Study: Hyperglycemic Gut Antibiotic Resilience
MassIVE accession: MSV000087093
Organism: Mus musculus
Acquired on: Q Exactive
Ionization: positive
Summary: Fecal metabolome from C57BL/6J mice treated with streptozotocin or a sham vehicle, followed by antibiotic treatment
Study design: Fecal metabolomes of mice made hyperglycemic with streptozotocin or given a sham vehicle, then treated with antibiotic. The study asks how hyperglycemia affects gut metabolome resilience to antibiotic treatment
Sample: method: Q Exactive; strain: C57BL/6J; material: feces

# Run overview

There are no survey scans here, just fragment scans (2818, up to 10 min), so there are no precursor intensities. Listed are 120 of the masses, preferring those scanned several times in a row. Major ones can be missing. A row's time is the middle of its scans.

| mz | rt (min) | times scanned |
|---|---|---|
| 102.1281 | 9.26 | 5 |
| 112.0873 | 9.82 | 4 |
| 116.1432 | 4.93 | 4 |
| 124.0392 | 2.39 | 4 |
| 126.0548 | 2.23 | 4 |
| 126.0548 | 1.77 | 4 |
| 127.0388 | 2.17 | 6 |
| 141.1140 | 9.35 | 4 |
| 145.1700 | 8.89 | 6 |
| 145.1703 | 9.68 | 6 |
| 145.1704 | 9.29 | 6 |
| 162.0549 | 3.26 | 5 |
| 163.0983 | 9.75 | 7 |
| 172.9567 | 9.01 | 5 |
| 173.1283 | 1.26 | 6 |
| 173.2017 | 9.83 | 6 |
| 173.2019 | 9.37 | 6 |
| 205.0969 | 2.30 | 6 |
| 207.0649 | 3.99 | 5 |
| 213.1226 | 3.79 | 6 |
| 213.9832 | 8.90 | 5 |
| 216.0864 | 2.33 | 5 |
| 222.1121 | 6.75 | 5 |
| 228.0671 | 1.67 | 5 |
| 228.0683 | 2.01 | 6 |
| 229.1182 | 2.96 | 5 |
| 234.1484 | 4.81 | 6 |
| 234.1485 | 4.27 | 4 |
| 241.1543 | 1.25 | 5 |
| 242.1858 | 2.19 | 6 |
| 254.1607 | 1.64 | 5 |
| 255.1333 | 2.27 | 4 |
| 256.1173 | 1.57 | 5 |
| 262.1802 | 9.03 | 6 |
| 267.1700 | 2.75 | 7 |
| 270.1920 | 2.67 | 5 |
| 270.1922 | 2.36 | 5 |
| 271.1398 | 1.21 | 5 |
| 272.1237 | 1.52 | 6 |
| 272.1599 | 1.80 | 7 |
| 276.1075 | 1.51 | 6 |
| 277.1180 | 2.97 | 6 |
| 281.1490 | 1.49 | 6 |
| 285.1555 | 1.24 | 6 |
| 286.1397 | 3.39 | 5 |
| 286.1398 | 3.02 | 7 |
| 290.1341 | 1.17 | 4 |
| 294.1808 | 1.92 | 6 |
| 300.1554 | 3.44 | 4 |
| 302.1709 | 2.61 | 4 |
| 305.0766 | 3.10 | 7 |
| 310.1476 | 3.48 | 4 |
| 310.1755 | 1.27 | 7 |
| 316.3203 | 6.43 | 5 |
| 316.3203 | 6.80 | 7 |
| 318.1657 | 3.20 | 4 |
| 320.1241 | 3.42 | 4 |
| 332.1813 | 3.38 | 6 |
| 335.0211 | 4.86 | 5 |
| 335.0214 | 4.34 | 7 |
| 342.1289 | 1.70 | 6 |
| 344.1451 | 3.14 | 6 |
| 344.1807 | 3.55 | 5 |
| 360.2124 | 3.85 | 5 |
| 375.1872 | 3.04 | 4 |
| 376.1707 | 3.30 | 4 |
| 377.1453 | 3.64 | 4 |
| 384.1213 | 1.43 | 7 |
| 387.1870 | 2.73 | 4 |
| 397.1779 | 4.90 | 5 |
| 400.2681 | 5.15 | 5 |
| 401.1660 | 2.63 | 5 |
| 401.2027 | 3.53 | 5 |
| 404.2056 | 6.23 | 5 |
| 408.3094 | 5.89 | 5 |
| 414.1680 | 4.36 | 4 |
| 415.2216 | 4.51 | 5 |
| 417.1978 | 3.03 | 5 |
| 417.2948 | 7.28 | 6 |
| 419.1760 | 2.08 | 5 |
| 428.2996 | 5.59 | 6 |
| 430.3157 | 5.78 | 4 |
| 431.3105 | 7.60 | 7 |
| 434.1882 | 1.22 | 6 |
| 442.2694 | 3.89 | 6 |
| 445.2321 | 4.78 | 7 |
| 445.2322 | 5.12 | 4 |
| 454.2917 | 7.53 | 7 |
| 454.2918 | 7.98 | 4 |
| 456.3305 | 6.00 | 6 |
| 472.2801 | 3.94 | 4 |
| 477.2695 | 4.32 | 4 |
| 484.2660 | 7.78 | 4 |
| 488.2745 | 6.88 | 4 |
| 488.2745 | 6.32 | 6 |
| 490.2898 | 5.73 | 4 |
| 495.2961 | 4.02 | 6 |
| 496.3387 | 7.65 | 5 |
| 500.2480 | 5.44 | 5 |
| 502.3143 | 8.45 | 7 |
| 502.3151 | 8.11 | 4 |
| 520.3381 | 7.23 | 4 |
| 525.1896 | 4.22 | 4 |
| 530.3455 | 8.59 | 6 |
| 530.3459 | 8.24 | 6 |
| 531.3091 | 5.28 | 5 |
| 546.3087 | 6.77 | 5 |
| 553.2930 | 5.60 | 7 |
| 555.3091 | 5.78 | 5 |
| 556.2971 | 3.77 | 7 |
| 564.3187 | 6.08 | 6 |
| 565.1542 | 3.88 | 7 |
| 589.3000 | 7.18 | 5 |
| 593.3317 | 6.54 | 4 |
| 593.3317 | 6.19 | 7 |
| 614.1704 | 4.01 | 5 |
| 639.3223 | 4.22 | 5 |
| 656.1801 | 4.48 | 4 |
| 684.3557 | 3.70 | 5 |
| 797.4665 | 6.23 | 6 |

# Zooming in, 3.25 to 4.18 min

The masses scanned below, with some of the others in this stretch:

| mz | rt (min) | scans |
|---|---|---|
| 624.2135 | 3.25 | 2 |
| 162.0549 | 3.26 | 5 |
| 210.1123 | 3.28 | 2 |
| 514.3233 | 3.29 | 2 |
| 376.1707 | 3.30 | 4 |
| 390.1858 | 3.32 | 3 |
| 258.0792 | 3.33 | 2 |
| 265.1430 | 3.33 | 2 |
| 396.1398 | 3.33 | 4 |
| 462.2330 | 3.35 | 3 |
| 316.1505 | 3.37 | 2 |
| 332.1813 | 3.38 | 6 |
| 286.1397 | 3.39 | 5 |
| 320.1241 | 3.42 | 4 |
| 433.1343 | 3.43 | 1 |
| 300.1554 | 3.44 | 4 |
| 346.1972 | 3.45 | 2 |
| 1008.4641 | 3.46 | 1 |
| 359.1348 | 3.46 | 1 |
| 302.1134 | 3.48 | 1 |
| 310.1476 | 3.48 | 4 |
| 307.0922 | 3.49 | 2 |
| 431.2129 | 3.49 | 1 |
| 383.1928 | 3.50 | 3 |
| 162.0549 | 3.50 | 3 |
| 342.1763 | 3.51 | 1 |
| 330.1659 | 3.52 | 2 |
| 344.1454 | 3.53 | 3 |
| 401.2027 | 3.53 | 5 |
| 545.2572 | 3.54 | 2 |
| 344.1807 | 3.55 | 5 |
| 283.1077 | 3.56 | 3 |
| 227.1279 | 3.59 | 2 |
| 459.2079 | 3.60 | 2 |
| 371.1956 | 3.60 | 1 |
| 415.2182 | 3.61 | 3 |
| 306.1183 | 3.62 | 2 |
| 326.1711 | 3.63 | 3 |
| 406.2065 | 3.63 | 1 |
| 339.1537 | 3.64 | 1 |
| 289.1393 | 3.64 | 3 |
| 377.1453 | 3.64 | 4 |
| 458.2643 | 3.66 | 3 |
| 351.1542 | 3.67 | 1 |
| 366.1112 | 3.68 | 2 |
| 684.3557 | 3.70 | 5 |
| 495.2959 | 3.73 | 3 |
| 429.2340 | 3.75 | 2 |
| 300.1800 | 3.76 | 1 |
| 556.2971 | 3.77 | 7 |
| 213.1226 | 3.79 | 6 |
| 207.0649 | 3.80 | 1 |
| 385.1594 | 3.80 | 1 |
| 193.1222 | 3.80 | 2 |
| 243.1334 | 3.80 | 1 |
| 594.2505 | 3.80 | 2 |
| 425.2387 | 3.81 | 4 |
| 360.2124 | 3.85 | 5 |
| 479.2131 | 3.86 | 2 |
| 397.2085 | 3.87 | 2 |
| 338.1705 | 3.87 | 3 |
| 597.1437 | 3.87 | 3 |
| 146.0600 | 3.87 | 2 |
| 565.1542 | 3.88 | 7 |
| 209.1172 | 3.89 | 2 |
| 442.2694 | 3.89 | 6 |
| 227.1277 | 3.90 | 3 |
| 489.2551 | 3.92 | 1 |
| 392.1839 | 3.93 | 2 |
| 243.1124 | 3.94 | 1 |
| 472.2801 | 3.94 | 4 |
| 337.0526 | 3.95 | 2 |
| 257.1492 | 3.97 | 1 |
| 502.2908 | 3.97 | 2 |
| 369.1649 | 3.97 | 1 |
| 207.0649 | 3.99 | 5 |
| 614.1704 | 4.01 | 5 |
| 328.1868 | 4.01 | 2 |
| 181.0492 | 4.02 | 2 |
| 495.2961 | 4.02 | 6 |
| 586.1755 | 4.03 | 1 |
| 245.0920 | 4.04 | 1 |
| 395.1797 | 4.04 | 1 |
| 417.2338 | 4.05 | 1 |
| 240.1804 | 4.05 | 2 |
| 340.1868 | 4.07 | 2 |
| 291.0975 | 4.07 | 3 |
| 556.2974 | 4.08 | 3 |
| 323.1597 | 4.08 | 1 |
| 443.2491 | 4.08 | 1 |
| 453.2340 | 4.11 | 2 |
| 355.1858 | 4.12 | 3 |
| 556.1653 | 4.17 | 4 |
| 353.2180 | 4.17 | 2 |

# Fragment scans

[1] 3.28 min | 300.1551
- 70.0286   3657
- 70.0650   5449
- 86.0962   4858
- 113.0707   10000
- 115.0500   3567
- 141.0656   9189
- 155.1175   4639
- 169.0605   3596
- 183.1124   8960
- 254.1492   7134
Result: The ion is C13H22N3O5+. This ion alone may not settle the call. (p = 0.92).
Peaks: 70.0286: C3H4NO+; 70.0650: C4H8N+; 86.0962: C5H12N+; 113.0707: C5H9N2O+; 115.0500: C4H7N2O2+; 141.0656: C6H9N2O2+; 155.1175: C8H15N2O+; 169.0605: C7H9N2O3+; 183.1124: C9H15N2O2+; 254.1492: C12H20N3O3+ (loss of CH2O2)

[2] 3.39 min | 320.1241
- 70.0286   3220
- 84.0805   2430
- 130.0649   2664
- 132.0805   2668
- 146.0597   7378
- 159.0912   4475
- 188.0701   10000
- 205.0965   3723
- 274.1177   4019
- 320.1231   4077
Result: [M+H]+ of C15H17N3O5; a weak lead is NC(CC(=O)NC(Cc1c[nH]c2ccccc12)C(=O)O)C(=O)O or something close to it. (p = 0.52).
Peaks: 70.0286: C3H4NO+; 84.0805: C5H10N+; 130.0649: C9H8N+; 132.0805: C9H10N+; 146.0597: C9H8NO+; 159.0912: C10H11N2+; 188.0701: C11H10NO2+; 205.0965: C11H13N2O2+; 274.1177: C14H16N3O3+ (loss of CH2O2); 320.1231: C15H18N3O5+ (precursor)
Possible structures for C15H17N3O5 [M+H]+ (probability): 0.40 NC(CC(=O)NC(Cc1c[nH]c2ccccc12)C(=O)O)C(=O)O; 0.21 aspartyltryptophan, NC(CC(=O)O)C(=O)NC(Cc1c[nH]c2ccccc12)C(=O)O; 0.39 not listed

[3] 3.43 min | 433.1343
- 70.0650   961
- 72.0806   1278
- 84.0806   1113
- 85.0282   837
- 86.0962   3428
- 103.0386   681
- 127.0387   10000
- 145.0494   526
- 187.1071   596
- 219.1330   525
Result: Ranked ion formulas (unconfirmed): C19H21N4O8+, score 0.45. Low-mass fragments fit 127.0387 C6H7O3+, 103.0386 C4H7O3+, 86.0962 C5H12N+, 85.0282 C4H5O2+, 84.0806 C5H10N+, 72.0806 C4H10N+, 70.0650 C4H8N+. Commonly read as 86.0962 (leucine or isoleucine immonium), though other structures fit.

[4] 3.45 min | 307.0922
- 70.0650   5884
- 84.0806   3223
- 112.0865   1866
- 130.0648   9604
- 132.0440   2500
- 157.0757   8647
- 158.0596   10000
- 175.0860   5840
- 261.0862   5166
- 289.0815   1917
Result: Ion C14H15N2O6+, likely [M+H]+ of C14H14N2O6; structure open. (p = 0.75).
Peaks: 70.0650: C4H8N+; 84.0806: C5H10N+; 130.0648: C9H8N+; 132.0440: C8H6NO+; 157.0757: C10H9N2+; 158.0596: C10H8NO+; 175.0860: C10H11N2O+; 261.0862: C13H13N2O4+ (loss of CH2O2); 289.0815: C14H13N2O5+ (loss of H2O)

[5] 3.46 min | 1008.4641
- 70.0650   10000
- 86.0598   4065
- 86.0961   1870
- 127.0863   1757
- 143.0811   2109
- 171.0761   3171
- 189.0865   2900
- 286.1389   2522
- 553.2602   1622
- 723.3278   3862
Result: Low-mass fragments fit 171.0761 C7H11N2O3+, 143.0811 C6H11N2O2+, 127.0863 C6H11N2O+, 86.0961 C5H12N+, 86.0598 C4H8NO+, 70.0650 C4H8N+. Commonly read as 86.0961 (leucine or isoleucine immonium), 70.0650 (proline immonium), though other structures fit.

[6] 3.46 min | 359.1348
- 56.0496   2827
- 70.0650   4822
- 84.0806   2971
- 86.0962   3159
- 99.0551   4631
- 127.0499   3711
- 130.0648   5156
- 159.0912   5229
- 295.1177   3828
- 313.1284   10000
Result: Ion C17H19N4O5+, likely [M+H]+ of C17H18N4O5; structure open. (p = 0.94).
Peaks: 56.0496: C3H6N+; 70.0650: C4H8N+; 84.0806: C5H10N+; 86.0962: C5H12N+; 99.0551: C4H7N2O+; 127.0499: C5H7N2O2+; 130.0648: C9H8N+; 159.0912: C10H11N2+; 295.1177: C16H15N4O2+ (loss of CH2O2 + H2O); 313.1284: C16H17N4O3+ (loss of CH2O2)
Possible structures for C17H18N4O5 [M+H]+ (probability): 0.09 CN1CC(=O)N(CC(=O)NC(Cc2c[nH]c3ccccc23)C(=O)O)C1=O (in silico); 0.03 CC1NC(=O)N(CC(=O)NC(Cc2c[nH]c3ccccc23)C(=O)O)C1=O (in silico); 0.88 not listed

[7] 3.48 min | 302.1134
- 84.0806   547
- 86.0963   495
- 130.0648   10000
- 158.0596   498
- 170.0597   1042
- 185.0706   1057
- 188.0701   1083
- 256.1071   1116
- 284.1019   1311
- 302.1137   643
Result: Comes out with scan 2, and together they fit one molecule, C15H17N3O5, as [M+H]+ there and [M+H-H2O]+ here. The ion is then C15H16N3O4+.
Peaks: 84.0806: C5H10N+; 130.0648: C9H8N+; 158.0596: C10H8NO+; 170.0597: C11H8NO+; 185.0706: C11H9N2O+; 188.0701: C11H10NO2+; 256.1071: C14H14N3O2+ (loss of CH2O2); 284.1019: C15H14N3O3+ (loss of H2O); 302.1137: C15H16N3O4+ (precursor)

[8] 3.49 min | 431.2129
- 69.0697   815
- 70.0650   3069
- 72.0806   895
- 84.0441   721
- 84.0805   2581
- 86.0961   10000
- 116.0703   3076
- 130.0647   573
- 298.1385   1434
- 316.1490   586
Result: Ion C18H31N4O8+, likely [M+H]+ of C18H30N4O8; structure open. A better scan would help confirm this. (p = 0.84).
Peaks: 69.0697: C5H9+; 70.0650: C4H8N+; 72.0806: C4H10N+; 84.0441: C4H6NO+; 84.0805: C5H10N+; 86.0961: C5H12N+; 116.0703: C5H10NO2+; 130.0647: C9H8N+; 298.1385: C13H20N3O5+; 316.1490: C13H22N3O6+

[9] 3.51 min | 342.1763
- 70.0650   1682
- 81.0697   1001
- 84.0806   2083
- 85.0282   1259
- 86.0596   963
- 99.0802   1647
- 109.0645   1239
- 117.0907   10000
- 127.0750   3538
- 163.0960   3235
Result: The ion is C13H28NO9+. (p = 0.99).
Peaks: 81.0697: C6H9+; 85.0282: C4H5O2+; 99.0802: C6H11O+; 109.0645: C7H9O+; 117.0907: C6H13O2+; 127.0750: C7H11O2+; 163.0960: C7H15O4+

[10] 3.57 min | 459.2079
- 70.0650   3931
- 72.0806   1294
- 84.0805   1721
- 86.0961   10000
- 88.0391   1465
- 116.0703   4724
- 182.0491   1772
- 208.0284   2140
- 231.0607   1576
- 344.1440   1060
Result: Ion C19H31N4O9+, likely [M+H]+ of C19H30N4O9; structure open. (p = 0.94). Likely class: Polypeptides.
Peaks: 70.0650: C4H8N+; 72.0806: C4H10N+; 84.0805: C5H10N+; 86.0961: C5H12N+; 88.0391: C3H6NO2+; 116.0703: C5H10NO2+; 231.0607: C8H11N2O6+; 344.1440: C14H22N3O7+
Possible structures for C19H30N4O9 [M+H]+ (probability): 0.05 CC(C)CC(NC(=O)C(CC(=O)O)NC(=O)C(N)CC(=O)O)C(=O)N1CCCC1C(=O)O (in silico); 0.05 CCC(C)C(NC(=O)C(CC(=O)O)NC(=O)C(N)CC(=O)O)C(=O)N1CCCC1C(=O)O (in silico); 0.90 not listed

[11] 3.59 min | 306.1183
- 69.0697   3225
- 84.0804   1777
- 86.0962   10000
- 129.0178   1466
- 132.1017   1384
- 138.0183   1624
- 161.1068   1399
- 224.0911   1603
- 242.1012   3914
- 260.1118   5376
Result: The ion is C12H20NO8+. (p = 1.00).
Peaks: 69.0697: C5H9+; 84.0804: C5H10N+; 86.0962: C5H12N+; 129.0178: C5H5O4+; 132.1017: C6H14NO2+; 138.0183: C6H4NO3+; 224.0911: C11H14NO4+; 242.1012: C11H16NO5+ (loss of CH2O2 + H2O); 260.1118: C11H18NO6+ (loss of CH2O2)

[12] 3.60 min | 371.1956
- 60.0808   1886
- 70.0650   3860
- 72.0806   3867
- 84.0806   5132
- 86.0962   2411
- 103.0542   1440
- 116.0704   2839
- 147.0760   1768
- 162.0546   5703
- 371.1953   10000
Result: Ion C21H27N2O4+, likely [M]+ of C21H27N2O4; structure open. (p = 0.74).
Peaks: 60.0808: C3H10N+; 70.0650: C4H8N+; 72.0806: C4H10N+; 84.0806: C5H10N+; 86.0962: C5H12N+; 103.0542: C8H7+; 116.0704: C5H10NO2+; 147.0760: C5H11N2O3+; 162.0546: C9H8NO2+; 371.1953: C21H27N2O4+ (precursor)
Possible structures for C21H27N2O4 [M]+ (probability): 0.19 C[N+](C)(C)C(Cc1ccccc1)C(=O)NC(Cc1ccc(O)cc1)C(=O)O (in silico); 0.81 not listed

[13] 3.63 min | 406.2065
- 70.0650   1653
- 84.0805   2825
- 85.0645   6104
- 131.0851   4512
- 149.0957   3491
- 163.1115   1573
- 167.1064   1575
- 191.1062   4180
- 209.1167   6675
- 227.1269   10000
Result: The ion is C18H32NO9+. (p = 1.00). Likely class: Fatty Acyls.
Peaks: 85.0645: C5H9O+; 131.0851: C10H11+; 149.0957: C10H13O+; 163.1115: C11H15O+; 167.1064: C10H15O2+; 191.1062: C12H15O2+; 209.1167: C12H17O3+; 227.1269: C12H19O4+

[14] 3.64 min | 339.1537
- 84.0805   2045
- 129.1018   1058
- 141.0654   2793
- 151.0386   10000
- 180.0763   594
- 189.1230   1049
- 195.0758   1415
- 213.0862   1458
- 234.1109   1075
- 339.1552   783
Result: Ion C16H23N2O6+, likely [M+H]+ of C16H22N2O6; structure open. (p = 1.00). Likely class: Carboxylic acids and derivatives.
Peaks: 84.0805: C5H10N+; 129.1018: C6H13N2O+; 141.0654: C6H9N2O2+; 151.0386: C8H7O3+; 189.1230: C8H17N2O3+; 195.0758: C9H11N2O3+; 213.0862: C9H13N2O4+; 234.1109: C13H16NO3+; 339.1552: C16H23N2O6+ (precursor)
Possible structures for C16H22N2O6 [M+H]+ (probability): 0.06 COc1cccc(C(=O)NCCCCC(NC(C)=O)C(=O)O)c1O (in silico); 0.05 COc1cc(C(=O)NCCCCC(NC(C)=O)C(=O)O)ccc1O (in silico); 0.05 COc1ccc(O)c(C(=O)NCCCCC(NC(C)=O)C(=O)O)c1 (in silico); 0.84 not listed

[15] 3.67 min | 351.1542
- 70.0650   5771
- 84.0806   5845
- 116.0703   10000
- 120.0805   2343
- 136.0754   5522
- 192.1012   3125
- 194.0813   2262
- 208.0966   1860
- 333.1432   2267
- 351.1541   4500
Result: Ion C17H23N2O6+, likely [M+H]+ of C17H22N2O6; structure open. (p = 0.96).
Peaks: 70.0650: C4H8N+; 84.0806: C5H10N+; 116.0703: C5H10NO2+; 120.0805: C8H10N+; 136.0754: C8H10NO+; 192.1012: C11H14NO2+; 194.0813: C10H12NO3+; 208.0966: C11H14NO3+; 333.1432: C17H21N2O5+ (loss of H2O); 351.1541: C17H23N2O6+ (precursor)
Possible structures for C17H22N2O6 [M+H]+ (probability): 0.13 CC(O)C(=O)NC(Cc1ccc(O)cc1)C(=O)N1CCCC1C(=O)O (in silico); 0.08 CC(NC(Cc1ccc(O)cc1)C(=O)O)C(=O)N1CCCC1C(=O)O; 0.79 not listed

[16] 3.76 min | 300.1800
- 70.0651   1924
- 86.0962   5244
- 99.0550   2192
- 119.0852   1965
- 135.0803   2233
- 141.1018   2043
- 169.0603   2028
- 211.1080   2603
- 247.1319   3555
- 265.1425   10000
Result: The ion is C15H26NO5+. (p = 1.00).
Peaks: 119.0852: C9H11+; 135.0803: C9H11O+; 247.1319: C15H19O3+ (loss of 2 H2O + NH3); 265.1425: C15H21O4+ (loss of H2O + NH3)

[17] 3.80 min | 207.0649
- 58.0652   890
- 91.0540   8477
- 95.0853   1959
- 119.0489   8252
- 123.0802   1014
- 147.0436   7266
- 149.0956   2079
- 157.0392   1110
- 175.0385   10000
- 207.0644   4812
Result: The ion is C11H11O4+. (p = 1.00).
Peaks: 91.0540: C7H7+; 119.0489: C8H7O+ (loss of C3H4O3); 123.0802: C8H11O+ (loss of C3O3); 147.0436: C9H7O2+ (loss of C2H4O2); 175.0385: C10H7O3+ (loss of CH4O); 207.0644: C11H11O4+ (precursor)

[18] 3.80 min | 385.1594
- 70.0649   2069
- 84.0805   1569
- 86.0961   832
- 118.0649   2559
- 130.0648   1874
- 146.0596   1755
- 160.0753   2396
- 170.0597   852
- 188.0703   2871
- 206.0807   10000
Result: Ion C17H25N2O8+, likely [M+NH4]+ of C17H21NO8; structure open. (p = 0.94). Likely class: Indoles and derivatives.
Peaks: 70.0649: C4H8N+; 84.0805: C5H10N+; 86.0961: C5H12N+; 118.0649: C8H8N+; 130.0648: C9H8N+; 146.0596: C9H8NO+; 160.0753: C10H10NO+; 170.0597: C11H8NO+; 188.0703: C11H10NO2+; 206.0807: C11H12NO3+
Possible structures for C17H21NO8 [M+NH4]+ (probability): 0.12 O=C(O)C(Cc1c[nH]c2ccccc12)OC1OC(CO)C(O)C(O)C1O (in silico); 0.88 not listed

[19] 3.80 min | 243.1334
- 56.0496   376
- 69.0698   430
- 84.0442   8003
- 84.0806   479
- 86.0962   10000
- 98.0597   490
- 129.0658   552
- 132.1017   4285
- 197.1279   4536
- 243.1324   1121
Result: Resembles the [M+H]+ spectrum of Pyroglutamylvaline (CC(C)C(NC(=O)C1CCC(=O)N1)C(=O)O, m/z 229.1183); the precursor differs by +CH2. Ion C11H19N2O4+, neutral C11H18N2O4. Probably one more CH2 (methylated form or homolog); the site is not known. The formula is firmer than the structure.
Peaks: 56.0496: C3H6N+; 69.0698: C5H9+; 84.0442: C4H6NO+; 84.0806: C5H10N+; 86.0962: C5H12N+; 98.0597: C5H8NO+; 129.0658: C5H9N2O2+; 132.1017: C6H14NO2+; 197.1279: C10H17N2O2+ (loss of CH2O2); 243.1324: C11H19N2O4+ (precursor)

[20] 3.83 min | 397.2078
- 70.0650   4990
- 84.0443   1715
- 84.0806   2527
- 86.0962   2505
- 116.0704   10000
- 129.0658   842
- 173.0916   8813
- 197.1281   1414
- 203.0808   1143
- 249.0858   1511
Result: Ion C18H29N4O6+, likely [M+H]+ of C18H28N4O6; structure open. (p = 0.97).
Peaks: 70.0650: C4H8N+; 84.0443: C4H6NO+; 84.0806: C5H10N+; 86.0962: C5H12N+; 116.0704: C5H10NO2+; 129.0658: C5H9N2O2+; 173.0916: C7H13N2O3+; 197.1281: C10H17N2O2+; 203.0808: C11H11N2O2+; 249.0858: C12H13N2O4+
Possible structures for C18H28N4O6 [M+H]+ (probability): 0.19 CCC(C)C(NC(=O)C1CCC(=O)N1)C(=O)NCC(=O)N1CCCC1C(=O)O (in silico); 0.05 CC(C)CC(NC(=O)C1CCC(=O)N1)C(=O)NCC(=O)N1CCCC1C(=O)O; 0.76 not listed

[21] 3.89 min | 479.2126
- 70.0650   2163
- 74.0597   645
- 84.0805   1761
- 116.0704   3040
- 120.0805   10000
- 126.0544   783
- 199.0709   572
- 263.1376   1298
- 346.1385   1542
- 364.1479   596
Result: Ion C22H31N4O8+, likely [M+H]+ of C22H30N4O8; structure open. (p = 0.99).
Peaks: 70.0650: C4H8N+; 74.0597: C3H8NO+; 84.0805: C5H10N+; 116.0704: C5H10NO2+; 120.0805: C8H10N+; 126.0544: C6H8NO2+; 199.0709: C8H11N2O4+; 263.1376: C14H19N2O3+; 346.1385: C17H20N3O5+; 364.1479: C17H22N3O6+

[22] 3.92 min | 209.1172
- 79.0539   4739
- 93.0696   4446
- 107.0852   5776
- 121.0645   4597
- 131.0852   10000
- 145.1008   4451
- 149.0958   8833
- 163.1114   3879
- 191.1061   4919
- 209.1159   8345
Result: Level 3: related to the [M+H-H2O]+ ion of Dihydrojasmonic Acid, CCCCCC1C(=O)CCC1CC(=O)O, with +O -H2 (+13.9793 Da). Ion formula C12H17O3+. The formula is firmer than the structure.
Peaks: 79.0539: C6H7+; 93.0696: C7H9+; 107.0852: C8H11+; 121.0645: C8H9O+ (loss of C4H8O2); 131.0852: C10H11+ (loss of C2H6O3); 149.0958: C10H13O+ (loss of C2H4O2); 163.1114: C11H15O+ (loss of CH2O2); 191.1061: C12H15O2+ (loss of H2O); 209.1159: C12H17O3+ (precursor)

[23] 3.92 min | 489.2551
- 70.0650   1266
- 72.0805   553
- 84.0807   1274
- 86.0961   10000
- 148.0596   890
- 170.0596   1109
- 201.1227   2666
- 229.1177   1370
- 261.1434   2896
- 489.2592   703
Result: Ion C21H37N4O9+, likely [M+H]+ of C21H36N4O9; structure open. (p = 0.98).
Peaks: 70.0650: C4H8N+; 72.0805: C4H10N+; 84.0807: C5H10N+; 86.0961: C5H12N+; 148.0596: C5H10NO4+; 170.0596: C11H8NO+; 201.1227: C9H17N2O3+; 229.1177: C10H17N2O4+; 261.1434: C11H21N2O5+; 489.2592: C21H37N4O9+ (precursor)

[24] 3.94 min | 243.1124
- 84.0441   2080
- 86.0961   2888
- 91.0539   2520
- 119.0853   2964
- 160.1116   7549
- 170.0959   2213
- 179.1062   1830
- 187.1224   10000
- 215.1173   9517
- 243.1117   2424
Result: Tentative composition C14H15N2O2+. (p = 0.72).
Peaks: 84.0441: C4H6NO+; 91.0539: C7H7+; 119.0853: C9H11+; 160.1116: C11H14N+ (loss of C3HNO2); 170.0959: C12H12N+ (loss of C2H3NO2); 187.1224: C12H15N2+ (loss of C2O2); 215.1173: C13H15N2O+ (loss of CO); 243.1117: C14H15N2O2+ (precursor)

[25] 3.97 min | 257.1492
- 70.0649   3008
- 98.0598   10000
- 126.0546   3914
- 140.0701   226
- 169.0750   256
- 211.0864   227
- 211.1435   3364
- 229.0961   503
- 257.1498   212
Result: Ion C12H21N2O4+, likely [M+H]+ of C12H20N2O4; structure open. (p = 0.90).
Peaks: 70.0649: C4H8N+; 98.0598: C5H8NO+; 126.0546: C6H8NO2+; 211.1435: C11H19N2O2+ (loss of CH2O2); 257.1498: C12H21N2O4+ (precursor)
Possible structures for C12H20N2O4 [M+H]+ (probability): 0.16 CCC(C)C(NC(=O)CN1CCCC1=O)C(=O)O; 0.12 CCC(C)C(NC(=O)C1CCCN1C=O)C(=O)O (in silico); 0.72 not listed

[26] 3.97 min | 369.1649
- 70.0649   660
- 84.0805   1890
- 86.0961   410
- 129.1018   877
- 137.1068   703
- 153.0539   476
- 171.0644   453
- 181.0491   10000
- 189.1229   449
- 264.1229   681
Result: Ion C17H25N2O7+, likely [M+H]+ of C17H24N2O7; structure open. (p = 0.98).
Peaks: 70.0649: C4H8N+; 84.0805: C5H10N+; 86.0961: C5H12N+; 129.1018: C6H13N2O+; 137.1068: C8H13N2+; 153.0539: C8H9O3+; 171.0644: C8H11O4+; 181.0491: C9H9O4+; 189.1229: C8H17N2O3+; 264.1229: C14H18NO4+
Possible structures for C17H24N2O7 [M+H]+ (probability): 0.21 COc1cc(C(=O)NCCCCC(NC(C)=O)C(=O)O)cc(OC)c1O (in silico); 0.79 not listed

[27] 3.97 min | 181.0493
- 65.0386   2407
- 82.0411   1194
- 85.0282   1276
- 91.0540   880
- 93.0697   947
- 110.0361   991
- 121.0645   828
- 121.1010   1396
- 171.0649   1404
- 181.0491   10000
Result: Likely Syringic acid, COc1cc(C(=O)O)cc(OC)c1O or a close isomer (C9H10O5, [M+H-H2O]+). (p = 0.77).
Peaks: 65.0386: C5H5+; 85.0282: C4H5O2+ (loss of C5H4O2); 91.0540: C7H7+ (loss of C2H2O4); 93.0697: C7H9+ (loss of C2O4); 110.0361: C6H6O2+•; 181.0491: C9H9O4+ (precursor)
Possible structures for C9H10O5 [M+H-H2O]+ (probability): 0.27 Syringic acid, COc1cc(C(=O)O)cc(OC)c1O; 0.05 3-Hydroxy-4,5-dimethoxybenzoic acid, COc1cc(C(=O)O)cc(O)c1OC; 0.68 not listed

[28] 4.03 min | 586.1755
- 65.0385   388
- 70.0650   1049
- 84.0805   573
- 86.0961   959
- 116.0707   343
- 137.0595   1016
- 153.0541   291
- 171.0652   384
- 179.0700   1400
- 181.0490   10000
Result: The ion is C25H32NO15+. (p = 0.94).
Peaks: 137.0595: C8H9O2+; 179.0700: C10H11O3+; 181.0490: C9H9O4+

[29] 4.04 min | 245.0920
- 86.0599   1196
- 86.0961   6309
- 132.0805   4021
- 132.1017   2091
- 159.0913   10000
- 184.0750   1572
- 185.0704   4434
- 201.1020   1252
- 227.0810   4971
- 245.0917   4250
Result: The ion is C13H13N2O3+. (p = 1.00).
Peaks: 86.0599: C4H8NO+; 132.0805: C9H10N+; 159.0913: C10H11N2+ (loss of C3H2O3); 184.0750: C12H10NO+ (loss of CH3NO2); 185.0704: C11H9N2O+ (loss of C2H4O2); 201.1020: C12H13N2O+ (loss of CO2); 227.0810: C13H11N2O2+ (loss of H2O); 245.0917: C13H13N2O3+ (precursor)

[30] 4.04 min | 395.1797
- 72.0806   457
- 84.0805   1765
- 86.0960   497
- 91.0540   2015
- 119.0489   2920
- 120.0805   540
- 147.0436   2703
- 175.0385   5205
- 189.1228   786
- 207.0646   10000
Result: Ion C19H27N2O7+, likely [M+H]+ of C19H26N2O7; structure open. (p = 0.98). Likely class: Cinnamic acids and derivatives.
Peaks: 72.0806: C4H10N+; 84.0805: C5H10N+; 86.0960: C5H12N+; 91.0540: C7H7+; 119.0489: C8H7O+; 120.0805: C8H10N+; 147.0436: C9H7O2+; 175.0385: C10H7O3+; 189.1228: C8H17N2O3+; 207.0646: C11H11O4+
Possible structures for C19H26N2O7 [M+H]+ (probability): 0.20 COc1cc(C=CC(=O)NCCCCC(NC(C)=O)C(=O)O)cc(OC)c1O (in silico); 0.80 not listed

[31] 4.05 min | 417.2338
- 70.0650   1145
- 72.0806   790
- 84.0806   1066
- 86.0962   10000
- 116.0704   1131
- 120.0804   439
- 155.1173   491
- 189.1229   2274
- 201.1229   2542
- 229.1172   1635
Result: Ion C18H33N4O7+, likely [M+H]+ of C18H32N4O7; structure open. (p = 0.96). Likely class: Polypeptides.
Peaks: 70.0650: C4H8N+; 72.0806: C4H10N+; 84.0806: C5H10N+; 86.0962: C5H12N+; 116.0704: C5H10NO2+; 120.0804: C8H10N+; 155.1173: C8H15N2O+; 189.1229: C8H17N2O3+; 201.1229: C9H17N2O3+; 229.1172: C10H17N2O4+

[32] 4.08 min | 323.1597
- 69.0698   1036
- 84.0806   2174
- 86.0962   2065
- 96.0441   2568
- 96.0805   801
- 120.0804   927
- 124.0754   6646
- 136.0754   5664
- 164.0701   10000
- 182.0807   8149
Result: The ion is C16H23N2O5+. This ion alone may not settle the call. (p = 0.92).
Peaks: 69.0698: C5H9+; 84.0806: C5H10N+; 86.0962: C5H12N+; 96.0441: C5H6NO+; 96.0805: C6H10N+; 120.0804: C8H10N+; 124.0754: C7H10NO+; 136.0754: C8H10NO+; 164.0701: C9H10NO2+; 182.0807: C9H12NO3+

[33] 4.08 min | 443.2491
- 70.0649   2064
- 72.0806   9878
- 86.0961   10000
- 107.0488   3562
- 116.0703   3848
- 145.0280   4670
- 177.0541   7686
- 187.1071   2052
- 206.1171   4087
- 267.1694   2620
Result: Ion C20H35N4O7+, likely [M+H]+ of C20H34N4O7; structure open. (p = 0.99).
Peaks: 70.0649: C4H8N+; 72.0806: C4H10N+; 86.0961: C5H12N+; 107.0488: C7H7O+; 116.0703: C5H10NO2+; 145.0280: C9H5O2+; 177.0541: C10H9O3+; 187.1071: C8H15N2O3+; 206.1171: C12H16NO2+; 267.1694: C14H23N2O3+

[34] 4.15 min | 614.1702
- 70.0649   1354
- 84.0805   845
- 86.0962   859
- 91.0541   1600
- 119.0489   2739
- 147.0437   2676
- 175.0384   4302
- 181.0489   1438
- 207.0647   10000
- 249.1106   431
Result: The ion is C26H32NO16+. (p = 0.94).
Peaks: 91.0541: C7H7+; 119.0489: C8H7O+; 147.0437: C9H7O2+; 175.0384: C10H7O3+; 181.0489: C9H9O4+; 207.0647: C11H11O4+; 249.1106: C14H17O4+

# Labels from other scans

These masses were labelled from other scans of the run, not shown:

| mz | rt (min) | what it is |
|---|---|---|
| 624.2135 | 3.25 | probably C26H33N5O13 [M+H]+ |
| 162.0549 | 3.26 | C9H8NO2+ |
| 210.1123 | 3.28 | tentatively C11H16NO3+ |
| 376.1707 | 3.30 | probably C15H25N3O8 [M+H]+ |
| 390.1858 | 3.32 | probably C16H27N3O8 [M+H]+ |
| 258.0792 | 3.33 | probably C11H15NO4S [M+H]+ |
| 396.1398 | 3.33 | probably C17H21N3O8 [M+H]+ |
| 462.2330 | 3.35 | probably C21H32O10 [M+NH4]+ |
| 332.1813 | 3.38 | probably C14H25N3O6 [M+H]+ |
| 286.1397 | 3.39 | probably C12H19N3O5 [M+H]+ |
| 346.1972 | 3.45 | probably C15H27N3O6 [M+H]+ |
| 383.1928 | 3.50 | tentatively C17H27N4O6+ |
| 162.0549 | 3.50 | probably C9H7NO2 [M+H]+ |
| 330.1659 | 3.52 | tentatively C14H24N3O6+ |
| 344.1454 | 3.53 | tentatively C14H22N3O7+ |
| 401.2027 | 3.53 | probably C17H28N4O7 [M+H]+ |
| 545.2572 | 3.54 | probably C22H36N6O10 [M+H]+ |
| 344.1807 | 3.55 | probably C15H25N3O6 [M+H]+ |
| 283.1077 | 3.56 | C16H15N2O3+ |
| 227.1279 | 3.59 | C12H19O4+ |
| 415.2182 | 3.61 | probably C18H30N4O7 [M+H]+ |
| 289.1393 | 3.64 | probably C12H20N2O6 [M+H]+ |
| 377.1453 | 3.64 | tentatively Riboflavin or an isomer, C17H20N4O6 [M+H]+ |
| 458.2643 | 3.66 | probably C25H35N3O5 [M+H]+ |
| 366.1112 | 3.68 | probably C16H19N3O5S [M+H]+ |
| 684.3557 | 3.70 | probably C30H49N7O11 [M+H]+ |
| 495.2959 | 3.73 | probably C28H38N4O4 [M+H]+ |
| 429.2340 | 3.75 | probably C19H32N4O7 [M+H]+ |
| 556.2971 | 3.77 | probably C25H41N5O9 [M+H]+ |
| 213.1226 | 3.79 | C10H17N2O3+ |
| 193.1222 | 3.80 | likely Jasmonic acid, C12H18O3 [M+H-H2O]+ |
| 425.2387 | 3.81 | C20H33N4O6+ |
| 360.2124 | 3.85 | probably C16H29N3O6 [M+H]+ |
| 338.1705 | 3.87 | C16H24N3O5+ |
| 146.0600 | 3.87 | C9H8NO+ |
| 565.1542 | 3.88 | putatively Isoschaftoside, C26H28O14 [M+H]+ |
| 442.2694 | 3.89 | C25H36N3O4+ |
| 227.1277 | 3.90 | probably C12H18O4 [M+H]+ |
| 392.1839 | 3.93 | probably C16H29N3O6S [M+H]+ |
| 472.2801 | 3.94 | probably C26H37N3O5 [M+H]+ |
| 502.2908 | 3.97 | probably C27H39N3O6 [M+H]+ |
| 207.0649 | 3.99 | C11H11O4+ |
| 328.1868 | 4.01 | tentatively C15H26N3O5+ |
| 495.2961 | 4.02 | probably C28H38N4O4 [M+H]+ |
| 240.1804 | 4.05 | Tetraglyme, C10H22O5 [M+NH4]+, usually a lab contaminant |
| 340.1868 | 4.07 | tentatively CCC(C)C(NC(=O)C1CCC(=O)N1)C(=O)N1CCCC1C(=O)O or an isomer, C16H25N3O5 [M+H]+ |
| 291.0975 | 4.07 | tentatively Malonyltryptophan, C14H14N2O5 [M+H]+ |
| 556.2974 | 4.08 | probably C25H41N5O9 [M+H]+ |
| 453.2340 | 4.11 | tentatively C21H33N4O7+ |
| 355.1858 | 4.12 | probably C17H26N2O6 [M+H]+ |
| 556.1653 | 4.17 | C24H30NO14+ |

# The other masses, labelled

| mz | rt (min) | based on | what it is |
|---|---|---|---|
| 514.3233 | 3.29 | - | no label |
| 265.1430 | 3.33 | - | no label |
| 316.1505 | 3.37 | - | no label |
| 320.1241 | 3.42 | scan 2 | tentatively NC(CC(=O)NC(Cc1c[nH]c2ccccc12)C(=O)O)C(=O)O or an isomer, C15H17N3O5 [M+H]+ |
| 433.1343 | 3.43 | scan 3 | no label |
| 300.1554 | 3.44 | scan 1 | probably C13H22N3O5+ |
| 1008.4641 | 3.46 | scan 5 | no label |
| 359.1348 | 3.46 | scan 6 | probably C17H18N4O5 [M+H]+ |
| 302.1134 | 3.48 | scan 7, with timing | probably [M+H-H2O]+ of the molecule that gives 320.1241 (tentatively NC(CC(=O)NC(Cc1c[nH]c2ccccc12)C(=O)O)C(=O)O or an isomer) |
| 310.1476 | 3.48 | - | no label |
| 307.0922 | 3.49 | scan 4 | probably C14H14N2O6 [M+H]+ |
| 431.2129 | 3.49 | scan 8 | probably C18H30N4O8 [M+H]+ |
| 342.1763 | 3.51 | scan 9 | C13H28NO9+ |
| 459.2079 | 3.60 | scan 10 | probably C19H30N4O9 [M+H]+ |
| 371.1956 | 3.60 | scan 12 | probably C21H27N2O4 [M]+ |
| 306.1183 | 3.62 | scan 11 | C12H20NO8+ |
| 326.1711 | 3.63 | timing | probably [M+H-H2O]+ of the molecule that gives 344.1807 (C15H25N3O6) |
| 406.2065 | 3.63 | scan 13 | C18H32NO9+ |
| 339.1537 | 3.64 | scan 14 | probably C16H22N2O6 [M+H]+ |
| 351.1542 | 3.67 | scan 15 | probably C17H22N2O6 [M+H]+ |
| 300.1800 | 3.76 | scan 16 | C15H26NO5+ |
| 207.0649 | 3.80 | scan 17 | C11H11O4+ |
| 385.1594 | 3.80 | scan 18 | probably C17H21NO8 [M+NH4]+ |
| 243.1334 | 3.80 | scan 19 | probably C11H18N2O4 [M+H]+ |
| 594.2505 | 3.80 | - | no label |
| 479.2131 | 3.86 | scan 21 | probably C22H30N4O8 [M+H]+ |
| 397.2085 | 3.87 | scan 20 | probably C18H28N4O6 [M+H]+ |
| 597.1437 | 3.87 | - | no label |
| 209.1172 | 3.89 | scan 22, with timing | probably [M+H-H2O]+ of the molecule that gives 227.1277 (C12H18O4) |
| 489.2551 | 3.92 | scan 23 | probably C21H36N4O9 [M+H]+ |
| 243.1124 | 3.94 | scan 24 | tentatively C14H15N2O2+ |
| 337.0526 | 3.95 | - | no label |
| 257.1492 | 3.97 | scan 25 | probably C12H20N2O4 [M+H]+ |
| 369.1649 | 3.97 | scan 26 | probably C17H24N2O7 [M+H]+ |
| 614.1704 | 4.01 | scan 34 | C26H32NO16+ |
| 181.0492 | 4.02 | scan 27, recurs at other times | likely Syringic acid or an isomer, C9H10O5 [M+H-H2O]+ (perhaps background, or a peak's tail) |
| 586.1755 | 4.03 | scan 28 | C25H32NO15+ |
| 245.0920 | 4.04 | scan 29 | C13H13N2O3+ |
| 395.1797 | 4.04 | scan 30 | probably C19H26N2O7 [M+H]+ |
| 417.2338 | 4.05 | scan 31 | probably C18H32N4O7 [M+H]+ |
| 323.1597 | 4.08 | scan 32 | probably C16H23N2O5+ |
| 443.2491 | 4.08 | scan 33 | probably C20H34N4O7 [M+H]+ |
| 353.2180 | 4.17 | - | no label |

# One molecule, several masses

- At 3.42 min, 2 masses probably come from one molecule, tentatively NC(CC(=O)NC(Cc1c[nH]c2ccccc12)C(=O)O)C(=O)O or an isomer (C15H17N3O5): 320.1241 [M+H]+ and 302.1134 [M+H-H2O]+.
- At 3.55 min, 2 masses probably come from one molecule, C15H25N3O6: 344.1807 [M+H]+ and 326.1711 [M+H-H2O]+.
- At 3.90 min, 2 masses probably come from one molecule, C12H18O4: 227.1277 [M+H]+ and 209.1172 [M+H-H2O]+.